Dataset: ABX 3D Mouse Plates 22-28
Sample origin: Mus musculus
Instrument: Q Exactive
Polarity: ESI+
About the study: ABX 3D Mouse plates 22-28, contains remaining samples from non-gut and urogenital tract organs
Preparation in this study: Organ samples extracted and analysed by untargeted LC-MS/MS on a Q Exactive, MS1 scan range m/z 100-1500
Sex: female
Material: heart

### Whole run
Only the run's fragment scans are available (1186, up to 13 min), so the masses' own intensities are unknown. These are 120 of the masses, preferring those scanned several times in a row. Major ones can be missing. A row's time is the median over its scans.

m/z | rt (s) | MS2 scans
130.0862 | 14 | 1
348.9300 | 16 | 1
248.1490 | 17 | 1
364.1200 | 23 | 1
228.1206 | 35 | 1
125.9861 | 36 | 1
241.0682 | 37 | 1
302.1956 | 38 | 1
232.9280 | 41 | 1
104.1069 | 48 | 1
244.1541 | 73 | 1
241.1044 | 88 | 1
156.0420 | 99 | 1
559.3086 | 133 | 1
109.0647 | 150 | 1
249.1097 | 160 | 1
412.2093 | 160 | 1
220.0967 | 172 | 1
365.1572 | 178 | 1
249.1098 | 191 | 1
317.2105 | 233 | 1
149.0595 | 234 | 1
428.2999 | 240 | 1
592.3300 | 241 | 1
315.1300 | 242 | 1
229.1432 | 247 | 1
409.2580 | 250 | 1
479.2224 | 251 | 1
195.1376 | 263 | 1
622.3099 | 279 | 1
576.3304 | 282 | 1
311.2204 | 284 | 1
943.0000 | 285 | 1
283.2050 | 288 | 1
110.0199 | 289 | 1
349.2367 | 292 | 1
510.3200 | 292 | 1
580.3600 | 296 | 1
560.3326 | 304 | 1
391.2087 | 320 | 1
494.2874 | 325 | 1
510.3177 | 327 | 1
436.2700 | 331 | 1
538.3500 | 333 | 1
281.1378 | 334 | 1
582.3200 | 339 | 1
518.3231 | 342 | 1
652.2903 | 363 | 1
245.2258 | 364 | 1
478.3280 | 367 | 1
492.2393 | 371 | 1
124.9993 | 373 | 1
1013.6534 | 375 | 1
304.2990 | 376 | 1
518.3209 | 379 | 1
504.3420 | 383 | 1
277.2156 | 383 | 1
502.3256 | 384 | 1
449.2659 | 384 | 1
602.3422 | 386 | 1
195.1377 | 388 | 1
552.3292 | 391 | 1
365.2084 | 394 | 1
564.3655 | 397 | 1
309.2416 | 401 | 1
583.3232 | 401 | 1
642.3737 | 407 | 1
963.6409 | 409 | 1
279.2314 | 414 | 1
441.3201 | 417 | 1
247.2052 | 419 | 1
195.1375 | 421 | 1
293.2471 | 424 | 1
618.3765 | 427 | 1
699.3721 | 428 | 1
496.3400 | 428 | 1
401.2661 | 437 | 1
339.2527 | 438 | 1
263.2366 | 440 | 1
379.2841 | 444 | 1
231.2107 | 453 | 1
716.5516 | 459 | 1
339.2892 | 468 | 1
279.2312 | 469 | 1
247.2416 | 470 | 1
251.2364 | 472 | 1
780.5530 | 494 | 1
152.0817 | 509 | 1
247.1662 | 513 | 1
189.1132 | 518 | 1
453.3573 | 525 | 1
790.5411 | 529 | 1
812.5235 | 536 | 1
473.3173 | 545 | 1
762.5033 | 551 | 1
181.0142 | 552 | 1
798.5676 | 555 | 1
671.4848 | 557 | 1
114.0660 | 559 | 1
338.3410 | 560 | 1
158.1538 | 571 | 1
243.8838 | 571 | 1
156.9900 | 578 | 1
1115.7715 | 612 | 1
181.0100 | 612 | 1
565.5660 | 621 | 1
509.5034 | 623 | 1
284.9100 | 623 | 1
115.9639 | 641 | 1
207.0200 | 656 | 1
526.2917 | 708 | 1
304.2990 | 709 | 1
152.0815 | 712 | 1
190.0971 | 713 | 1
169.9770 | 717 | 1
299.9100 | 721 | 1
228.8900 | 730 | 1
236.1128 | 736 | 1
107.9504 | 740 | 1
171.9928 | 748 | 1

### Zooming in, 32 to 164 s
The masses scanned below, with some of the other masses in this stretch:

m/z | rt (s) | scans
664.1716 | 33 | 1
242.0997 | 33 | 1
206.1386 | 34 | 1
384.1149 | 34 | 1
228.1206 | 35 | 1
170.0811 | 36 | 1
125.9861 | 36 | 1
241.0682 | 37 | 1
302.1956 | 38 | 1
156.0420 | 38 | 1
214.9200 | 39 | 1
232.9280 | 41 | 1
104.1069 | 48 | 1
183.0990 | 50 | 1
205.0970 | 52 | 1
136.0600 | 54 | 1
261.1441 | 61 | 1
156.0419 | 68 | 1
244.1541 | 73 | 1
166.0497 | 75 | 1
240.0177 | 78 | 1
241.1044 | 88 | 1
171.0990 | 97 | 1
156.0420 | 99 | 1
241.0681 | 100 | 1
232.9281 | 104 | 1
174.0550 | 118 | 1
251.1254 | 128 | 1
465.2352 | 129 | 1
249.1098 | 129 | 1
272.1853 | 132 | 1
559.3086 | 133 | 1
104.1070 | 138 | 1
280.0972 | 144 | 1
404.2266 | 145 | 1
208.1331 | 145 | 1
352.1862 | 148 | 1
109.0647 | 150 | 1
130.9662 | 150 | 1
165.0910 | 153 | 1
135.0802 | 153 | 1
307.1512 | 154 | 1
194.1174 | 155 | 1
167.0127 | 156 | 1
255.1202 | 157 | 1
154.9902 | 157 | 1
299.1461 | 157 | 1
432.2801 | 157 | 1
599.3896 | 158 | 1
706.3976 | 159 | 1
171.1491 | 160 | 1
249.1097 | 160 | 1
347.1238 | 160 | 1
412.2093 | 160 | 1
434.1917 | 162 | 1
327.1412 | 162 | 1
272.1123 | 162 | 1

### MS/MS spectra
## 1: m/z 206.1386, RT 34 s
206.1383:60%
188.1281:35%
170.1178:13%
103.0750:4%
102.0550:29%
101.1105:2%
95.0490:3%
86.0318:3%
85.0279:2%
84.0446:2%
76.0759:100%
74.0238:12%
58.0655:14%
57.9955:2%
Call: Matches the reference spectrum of Dexpanthenol. Formula C9H19NO4, ion [M+H]+, structure CC(C)(CO)C(O)C(=O)NCCCO. Belongs to Lipids and lipid-like molecules > Fatty Acyls.
Peak formulas, by exact mass: m/z 206.1383 C9H20NO4+ precursor; m/z 188.1281 C9H18NO3+ loss of H2O; m/z 170.1178 C9H16NO2+ loss of 2 H2O; m/z 103.0750 C5H11O2+; m/z 102.0550 C4H8NO2+; m/z 95.0490 C6H7O+; m/z 84.0446 C4H6NO+; m/z 76.0759 C3H10NO+; m/z 74.0238 C2H4NO2+; m/z 58.0655 C3H8N+

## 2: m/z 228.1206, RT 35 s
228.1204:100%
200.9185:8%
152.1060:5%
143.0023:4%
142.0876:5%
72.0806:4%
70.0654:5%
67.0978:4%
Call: Elutes with scan 1, and the two masses fit one molecule, C9H19NO4, as [M+H]+ there and [M+Na]+ here. So this ion is probably C9H19NNaO4+.

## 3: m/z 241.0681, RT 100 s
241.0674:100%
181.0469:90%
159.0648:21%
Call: [M+Na]+ of C9H14O6: triacetin, CC(=O)OCC(COC(C)=O)OC(C)=O, or an isomer much like it. (p = 0.96). Likely class: Glycerolipids.
Ranked candidates for C9H14O6 [M+Na]+: triacetin, CC(=O)OCC(COC(C)=O)OC(C)=O 0.45; other 0.55
Peak formulas, by exact mass: m/z 241.0674 C9H14NaO6+ precursor; m/z 181.0469 C7H10NaO4+ loss of C2H4O2; m/z 159.0648 C7H11O4+ loss of C2H3NaO2

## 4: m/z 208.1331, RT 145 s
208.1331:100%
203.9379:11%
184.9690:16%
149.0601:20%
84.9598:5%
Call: Best ion formula, uncertain: C12H18NO2+.

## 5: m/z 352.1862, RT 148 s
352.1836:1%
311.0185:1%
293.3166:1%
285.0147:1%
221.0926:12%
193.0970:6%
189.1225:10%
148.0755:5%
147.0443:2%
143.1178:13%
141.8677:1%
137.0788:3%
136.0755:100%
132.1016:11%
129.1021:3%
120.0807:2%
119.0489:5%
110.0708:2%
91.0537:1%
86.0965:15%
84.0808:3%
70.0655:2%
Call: [M+H]+ of C17H25N3O5; a weak lead is Tyr-Gly-Leu, CC(C)CC(NC(=O)CNC(=O)C(N)Cc1ccc(O)cc1)C(=O)O or something close to it. (p = 0.52).
Ranked candidates for C17H25N3O5 [M+H]+: Tyr-Gly-Leu, CC(C)CC(NC(=O)CNC(=O)C(N)Cc1ccc(O)cc1)C(=O)O 0.24; Tyr-Gly-Ile, CCC(C)C(NC(=O)CNC(=O)C(N)Cc1ccc(O)cc1)C(=O)O 0.07; other 0.69
Peak formulas, by exact mass: m/z 352.1836 C17H26N3O5+ precursor; m/z 221.0926 C11H13N2O3+; m/z 193.0970 C10H13N2O2+; m/z 189.1225 C8H17N2O3+; m/z 148.0755 C9H10NO+; m/z 143.1178 C7H15N2O+; m/z 136.0755 C8H10NO+; m/z 132.1016 C6H14NO2+; m/z 119.0489 C8H7O+; m/z 86.0965 C5H12N+

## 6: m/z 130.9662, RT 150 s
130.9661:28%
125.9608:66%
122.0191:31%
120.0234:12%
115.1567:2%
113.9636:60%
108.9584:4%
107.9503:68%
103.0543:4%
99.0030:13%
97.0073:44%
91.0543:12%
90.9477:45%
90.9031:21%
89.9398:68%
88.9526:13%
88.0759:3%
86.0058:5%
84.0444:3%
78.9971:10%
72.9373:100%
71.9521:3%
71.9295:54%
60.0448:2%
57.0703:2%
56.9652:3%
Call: Probably not a sample metabolite as such: iron adduct ion, FeC2H5NO2+. (p = 0.97)

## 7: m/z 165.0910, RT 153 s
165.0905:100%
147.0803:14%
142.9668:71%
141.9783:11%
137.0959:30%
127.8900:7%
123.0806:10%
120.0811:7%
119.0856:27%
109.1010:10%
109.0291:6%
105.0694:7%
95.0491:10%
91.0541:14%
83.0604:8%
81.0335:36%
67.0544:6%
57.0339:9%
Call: Ion formula C10H13O2+; adduct and structure open. (p = 1.00).
Peak formulas, by exact mass: m/z 165.0905 C10H13O2+ precursor; m/z 147.0803 C10H11O+ loss of H2O; m/z 137.0959 C9H13O+ loss of CO; m/z 123.0806 C8H11O+ loss of C2H2O; m/z 119.0856 C9H11+ loss of CH2O2; m/z 109.1010 C8H13+ loss of C2O2; m/z 109.0291 C6H5O2+ loss of C4H8; m/z 105.0694 C8H9+ loss of C2H4O2; m/z 95.0491 C6H7O+ loss of C4H6O; m/z 91.0541 C7H7+ loss of C3H6O2; m/z 81.0335 C5H5O+ loss of C5H8O; m/z 67.0544 C5H7+ loss of C5H6O2; m/z 57.0339 C3H5O+

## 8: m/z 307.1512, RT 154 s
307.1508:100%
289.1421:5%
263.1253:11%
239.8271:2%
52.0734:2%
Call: Ion formula C15H24NaO5+; adduct and structure open. (p = 0.98).
Peak formulas, by exact mass: m/z 307.1508 C15H24NaO5+ precursor; m/z 289.1421 C15H22NaO4+ loss of H2O; m/z 263.1253 C13H20NaO4+ loss of C2H4O

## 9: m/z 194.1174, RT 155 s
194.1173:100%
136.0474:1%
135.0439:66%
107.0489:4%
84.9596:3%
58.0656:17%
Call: Tentatively (4-carboxyphenyl)methyl-trimethylazanium, C[N+](C)(C)Cc1ccc(C(=O)O)cc1 (C11H16NO2, [M]+). (p = 0.58).
Ranked candidates for C11H16NO2 [M]+: (4-carboxyphenyl)methyl-trimethylazanium, C[N+](C)(C)Cc1ccc(C(=O)O)cc1 0.58; (3-carboxyphenyl)methyl-trimethylazanium, C[N+](C)(C)Cc1cccc(C(=O)O)c1 0.06; other 0.36
Peak formulas, by exact mass: m/z 194.1173 C11H16NO2+ precursor; m/z 135.0439 C8H7O2+ loss of C3H9N; m/z 107.0489 C7H7O+ loss of C4H9NO; m/z 58.0656 C3H8N+

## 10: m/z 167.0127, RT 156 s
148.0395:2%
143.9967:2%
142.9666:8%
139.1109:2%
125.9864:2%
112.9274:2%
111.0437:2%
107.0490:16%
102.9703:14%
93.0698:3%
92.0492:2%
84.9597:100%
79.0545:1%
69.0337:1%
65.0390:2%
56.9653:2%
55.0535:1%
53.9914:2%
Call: Likely inorganic or metal-containing ion. (p = 0.80)

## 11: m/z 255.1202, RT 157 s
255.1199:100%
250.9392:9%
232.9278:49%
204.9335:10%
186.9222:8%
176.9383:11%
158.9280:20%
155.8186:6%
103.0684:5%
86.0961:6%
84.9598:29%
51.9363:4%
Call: Likely inorganic or metal-containing ion. (p = 0.80)

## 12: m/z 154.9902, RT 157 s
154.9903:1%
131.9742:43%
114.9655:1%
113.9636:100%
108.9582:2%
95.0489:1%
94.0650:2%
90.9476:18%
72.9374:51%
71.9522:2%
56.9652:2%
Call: Likely inorganic or metal-containing ion. (p = 0.80)

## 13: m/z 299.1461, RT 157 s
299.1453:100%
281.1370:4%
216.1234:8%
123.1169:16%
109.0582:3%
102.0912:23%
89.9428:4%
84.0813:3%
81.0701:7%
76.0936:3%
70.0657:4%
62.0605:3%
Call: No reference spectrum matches. No formula scored well. Mass differences fit H2O to 281.1370. By mass alone: 123.1169 C9H15+, 102.0912 C5H12NO+, 84.0813 C5H10N+, 81.0701 C6H9+, 70.0657 C4H8N+, 62.0605 C2H8NO+.

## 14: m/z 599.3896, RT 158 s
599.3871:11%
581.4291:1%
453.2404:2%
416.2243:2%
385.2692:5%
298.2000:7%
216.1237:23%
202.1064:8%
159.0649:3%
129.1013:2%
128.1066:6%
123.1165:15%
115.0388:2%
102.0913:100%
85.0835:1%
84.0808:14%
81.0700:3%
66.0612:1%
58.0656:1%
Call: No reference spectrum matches. Ranked ion formulas (unconfirmed): C31H55N2O9+ 0.50. Assuming C31H55N2O9+: peaks explained: 385.2692 C20H37N2O5+, 298.2000 C16H28NO4+, 216.1237 C10H18NO4+, 202.1064 C9H16NO4+, 128.1066 C7H14NO+, 123.1165 C9H15+, 102.0913 C5H12NO+, 84.0808 C5H10N+.

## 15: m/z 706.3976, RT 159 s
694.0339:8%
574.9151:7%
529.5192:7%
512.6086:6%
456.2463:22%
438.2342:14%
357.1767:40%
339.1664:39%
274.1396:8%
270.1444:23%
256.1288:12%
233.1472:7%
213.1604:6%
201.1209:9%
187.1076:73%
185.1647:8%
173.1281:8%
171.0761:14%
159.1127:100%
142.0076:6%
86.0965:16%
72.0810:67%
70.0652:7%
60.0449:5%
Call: Best ion formula, uncertain: C30H56N7O12+. A better scan would help confirm this. (p = 0.73).
Ranked candidates for C30H55N7O12 [M+H]+: CC(C)CC(NC(=O)C(NC(=O)C(CO)NC(=O)C(NC(=O)C(NC(=O)C(N)CO)C(C)C)C(C)O)C(C)C)C(=O)NC(C(=O)O)C(C)O (in silico) 0.11; other 0.89
Peak formulas, by exact mass: m/z 339.1664 C15H23N4O5+; m/z 274.1396 C11H20N3O5+; m/z 270.1444 C12H20N3O4+; m/z 256.1288 C11H18N3O4+; m/z 213.1604 C11H21N2O2+; m/z 187.1076 C8H15N2O3+; m/z 185.1647 C10H21N2O+; m/z 173.1281 C8H17N2O2+; m/z 171.0761 C7H11N2O3+; m/z 159.1127 C7H15N2O2+; m/z 86.0965 C5H12N+; m/z 72.0810 C4H10N+; m/z 70.0652 C4H8N+; m/z 60.0449 C2H6NO+

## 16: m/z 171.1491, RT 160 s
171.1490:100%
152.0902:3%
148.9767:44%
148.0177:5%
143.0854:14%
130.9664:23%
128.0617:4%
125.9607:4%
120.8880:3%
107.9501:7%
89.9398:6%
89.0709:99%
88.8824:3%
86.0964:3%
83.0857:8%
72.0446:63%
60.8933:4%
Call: Tentatively 3-Cyclohexyl-1,1-dimethylurea, CN(C)C(=O)NC1CCCCC1 (C9H18N2O, [M+H]+). (p = 0.58).
Ranked candidates for C9H18N2O [M+H]+: 3-Cyclohexyl-1,1-dimethylurea, CN(C)C(=O)NC1CCCCC1 0.58; other 0.42
Peak formulas, by exact mass: m/z 171.1490 C9H19N2O+ precursor; m/z 89.0709 C3H9N2O+ loss of C6H10; m/z 83.0857 C6H11+ loss of C3H8N2O; m/z 72.0446 C3H6NO+ loss of C6H13N

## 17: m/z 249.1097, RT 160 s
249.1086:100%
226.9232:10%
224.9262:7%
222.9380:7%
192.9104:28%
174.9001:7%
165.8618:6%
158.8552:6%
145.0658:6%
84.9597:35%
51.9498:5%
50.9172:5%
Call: Likely inorganic or metal-containing ion. (p = 0.80)

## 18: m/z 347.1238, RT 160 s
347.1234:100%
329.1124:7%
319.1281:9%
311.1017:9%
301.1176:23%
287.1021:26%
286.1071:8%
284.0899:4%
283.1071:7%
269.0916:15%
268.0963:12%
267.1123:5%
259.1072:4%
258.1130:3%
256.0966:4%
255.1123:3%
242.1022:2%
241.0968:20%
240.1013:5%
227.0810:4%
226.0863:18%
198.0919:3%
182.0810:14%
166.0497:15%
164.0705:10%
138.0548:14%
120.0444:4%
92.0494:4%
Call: Likely formula C17H18N2O6 ([M+H]+, ion C17H19N2O6+). (p = 0.81).
Peak formulas, by exact mass: m/z 347.1234 C17H19N2O6+ precursor; m/z 329.1124 C17H17N2O5+ loss of H2O; m/z 319.1281 C16H19N2O5+ loss of CO; m/z 311.1017 C17H15N2O4+ loss of 2 H2O; m/z 301.1176 C16H17N2O4+ loss of CH2O2; m/z 287.1021 C15H15N2O4+ loss of C2H4O2; m/z 286.1071 C16H16NO4+ loss of CH3NO2; m/z 283.1071 C16H15N2O3+ loss of CH2O2 + H2O; m/z 269.0916 C15H13N2O3+ loss of C2H6O3; m/z 268.0963 C16H14NO3+ loss of CH5NO3; m/z 267.1123 C16H15N2O2+ loss of CH4O4; m/z 259.1072 C14H15N2O3+ loss of C3H4O3; m/z 258.1130 C15H16NO3+ loss of C2H3NO3; m/z 256.0966 C15H14NO3+ loss of C2H5NO3; m/z 255.1123 C15H15N2O2+ loss of C2H4O4; m/z 241.0968 C14H13N2O2+; m/z 240.1013 C15H14NO2+; m/z 227.0810 C13H11N2O2+; m/z 226.0863 C14H12NO2+; m/z 198.0919 C13H12NO+; m/z 182.0810 C9H12NO3+; m/z 166.0497 C8H8NO3+; m/z 164.0705 C9H10NO2+; m/z 138.0548 C7H8NO2+; m/z 120.0444 C7H6NO+; m/z 92.0494 C6H6N+

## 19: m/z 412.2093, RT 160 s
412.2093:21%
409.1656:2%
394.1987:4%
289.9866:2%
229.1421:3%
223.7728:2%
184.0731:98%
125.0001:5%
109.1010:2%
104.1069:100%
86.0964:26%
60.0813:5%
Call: A weak lead: LPC 9:1;O, C17H34NO8P, [M+H]+. (p = 0.76).
Peak formulas, by exact mass: m/z 412.2093 C17H35NO8P+ precursor; m/z 394.1987 C17H33NO7P+ loss of H2O; m/z 184.0731 C5H15NO4P+; m/z 125.0001 C2H6O4P+; m/z 104.1069 C5H14NO+; m/z 86.0964 C5H12N+; m/z 60.0813 C3H10N+

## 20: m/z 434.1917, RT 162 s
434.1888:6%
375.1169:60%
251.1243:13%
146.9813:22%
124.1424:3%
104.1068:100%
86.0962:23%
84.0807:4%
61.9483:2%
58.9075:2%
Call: Elutes with scan 19, and together they fit one molecule, C17H34NO8P, as [M+H]+ there and [M+Na]+ here. A weak lead: LPC 9:1;O, C17H34NO8P, [M+Na]+. (p = 0.51).
Peak formulas, by exact mass: m/z 434.1888 C17H34NNaO8P+ precursor; m/z 375.1169 C14H25NaO8P+ loss of C3H9N; m/z 251.1243 C12H20NaO4+; m/z 146.9813 C2H5NaO4P+; m/z 104.1068 C5H14NO+; m/z 86.0962 C5H12N+

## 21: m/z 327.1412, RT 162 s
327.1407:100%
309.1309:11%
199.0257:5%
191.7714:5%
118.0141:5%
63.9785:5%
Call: Best ion formula, uncertain: C14H24NaO7+. A better scan would help confirm this. (p = 0.79).
Peak formulas, by exact mass: m/z 327.1407 C14H24NaO7+ precursor; m/z 309.1309 C14H22NaO6+ loss of H2O

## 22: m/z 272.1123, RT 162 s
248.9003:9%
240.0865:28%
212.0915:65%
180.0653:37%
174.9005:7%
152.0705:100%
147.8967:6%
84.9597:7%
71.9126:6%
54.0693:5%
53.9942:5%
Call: Ion formula C12H18NO6+; adduct and structure open. (p = 0.94). Likely class: Carboxylic acids and derivatives.
Ranked candidates for C12H17NO6 [M+H]+: dimethyl 2-(2,5-dioxopyrrolidin-1-yl)hexanedioate, COC(=O)CCCC(C(=O)OC)N1C(=O)CCC1=O 0.16; other 0.84
Peak formulas, by exact mass: m/z 240.0865 C11H14NO5+ loss of CH4O; m/z 212.0915 C10H14NO4+ loss of C2H4O2; m/z 180.0653 C9H10NO3+ loss of C3H8O3; m/z 152.0705 C8H10NO2+

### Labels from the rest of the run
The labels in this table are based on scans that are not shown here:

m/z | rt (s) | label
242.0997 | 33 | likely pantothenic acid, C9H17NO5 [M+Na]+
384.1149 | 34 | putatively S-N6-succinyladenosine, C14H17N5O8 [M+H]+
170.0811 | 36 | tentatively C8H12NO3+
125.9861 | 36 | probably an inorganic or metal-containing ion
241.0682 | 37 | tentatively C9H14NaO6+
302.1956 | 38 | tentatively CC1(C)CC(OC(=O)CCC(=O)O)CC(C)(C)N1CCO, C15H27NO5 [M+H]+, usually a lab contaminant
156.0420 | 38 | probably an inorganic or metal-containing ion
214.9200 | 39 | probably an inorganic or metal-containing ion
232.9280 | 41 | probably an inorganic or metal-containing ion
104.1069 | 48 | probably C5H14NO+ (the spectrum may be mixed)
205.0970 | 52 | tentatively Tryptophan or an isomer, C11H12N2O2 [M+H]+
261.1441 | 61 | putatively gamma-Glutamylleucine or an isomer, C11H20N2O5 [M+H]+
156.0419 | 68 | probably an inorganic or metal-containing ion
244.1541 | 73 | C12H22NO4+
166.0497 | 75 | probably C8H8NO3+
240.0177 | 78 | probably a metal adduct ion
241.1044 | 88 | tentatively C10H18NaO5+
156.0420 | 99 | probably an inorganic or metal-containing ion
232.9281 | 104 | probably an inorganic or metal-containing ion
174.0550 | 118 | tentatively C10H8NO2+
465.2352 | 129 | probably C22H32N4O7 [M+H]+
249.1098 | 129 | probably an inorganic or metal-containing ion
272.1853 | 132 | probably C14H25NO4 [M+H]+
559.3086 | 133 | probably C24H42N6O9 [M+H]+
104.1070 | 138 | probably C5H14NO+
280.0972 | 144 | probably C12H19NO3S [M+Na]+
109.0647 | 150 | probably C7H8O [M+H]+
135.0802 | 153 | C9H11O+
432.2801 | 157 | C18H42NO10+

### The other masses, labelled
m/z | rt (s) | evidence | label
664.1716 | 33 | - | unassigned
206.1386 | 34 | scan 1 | putatively Dexpanthenol, C9H19NO4 [M+H]+
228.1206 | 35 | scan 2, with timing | probably [M+Na]+ of the molecule that gives 206.1386 (putatively Dexpanthenol)
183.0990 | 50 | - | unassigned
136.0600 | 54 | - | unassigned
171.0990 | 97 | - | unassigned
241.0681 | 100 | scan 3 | triacetin or an isomer, C9H14O6 [M+Na]+
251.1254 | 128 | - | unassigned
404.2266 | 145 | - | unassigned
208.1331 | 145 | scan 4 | tentatively C12H18NO2+
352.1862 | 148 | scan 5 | tentatively Tyr-Gly-Leu or an isomer, C17H25N3O5 [M+H]+
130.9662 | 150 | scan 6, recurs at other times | probably an iron adduct ion (perhaps background, or a peak's tail)
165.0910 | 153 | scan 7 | C10H13O2+
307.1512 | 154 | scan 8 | C15H24NaO5+
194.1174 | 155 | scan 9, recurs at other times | tentatively (4-carboxyphenyl)methyl-trimethylazanium, C11H16NO2 [M]+, usually a lab contaminant (perhaps background, or a peak's tail)
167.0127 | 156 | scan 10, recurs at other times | probably an inorganic or metal-containing ion (perhaps background, or a peak's tail)
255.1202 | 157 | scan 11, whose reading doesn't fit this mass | unassigned
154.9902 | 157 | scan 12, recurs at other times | probably an inorganic or metal-containing ion (perhaps background, or a peak's tail)
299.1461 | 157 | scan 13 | unassigned
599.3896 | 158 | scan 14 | unassigned
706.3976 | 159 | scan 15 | tentatively C30H56N7O12+
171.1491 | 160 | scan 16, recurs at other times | tentatively 3-Cyclohexyl-1,1-dimethylurea, C9H18N2O [M+H]+ (perhaps background, or a peak's tail)
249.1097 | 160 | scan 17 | probably an inorganic or metal-containing ion
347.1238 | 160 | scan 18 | probably C17H18N2O6 [M+H]+
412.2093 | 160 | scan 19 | tentatively LPC 9:1;O, C17H34NO8P [M+H]+
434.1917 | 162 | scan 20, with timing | probably [M+Na]+ of the molecule that gives 412.2093 (tentatively LPC 9:1;O)
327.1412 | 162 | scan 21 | tentatively C14H24NaO7+
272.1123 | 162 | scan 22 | C12H18NO6+

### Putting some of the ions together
- At 34 s, 2 masses probably come from one molecule, putatively Dexpanthenol (C9H19NO4): 206.1386 [M+H]+ and 228.1206 [M+Na]+.
- At 160 s, 2 masses probably come from one molecule, tentatively LPC 9:1;O (C17H34NO8P): 412.2093 [M+H]+ and 434.1917 [M+Na]+.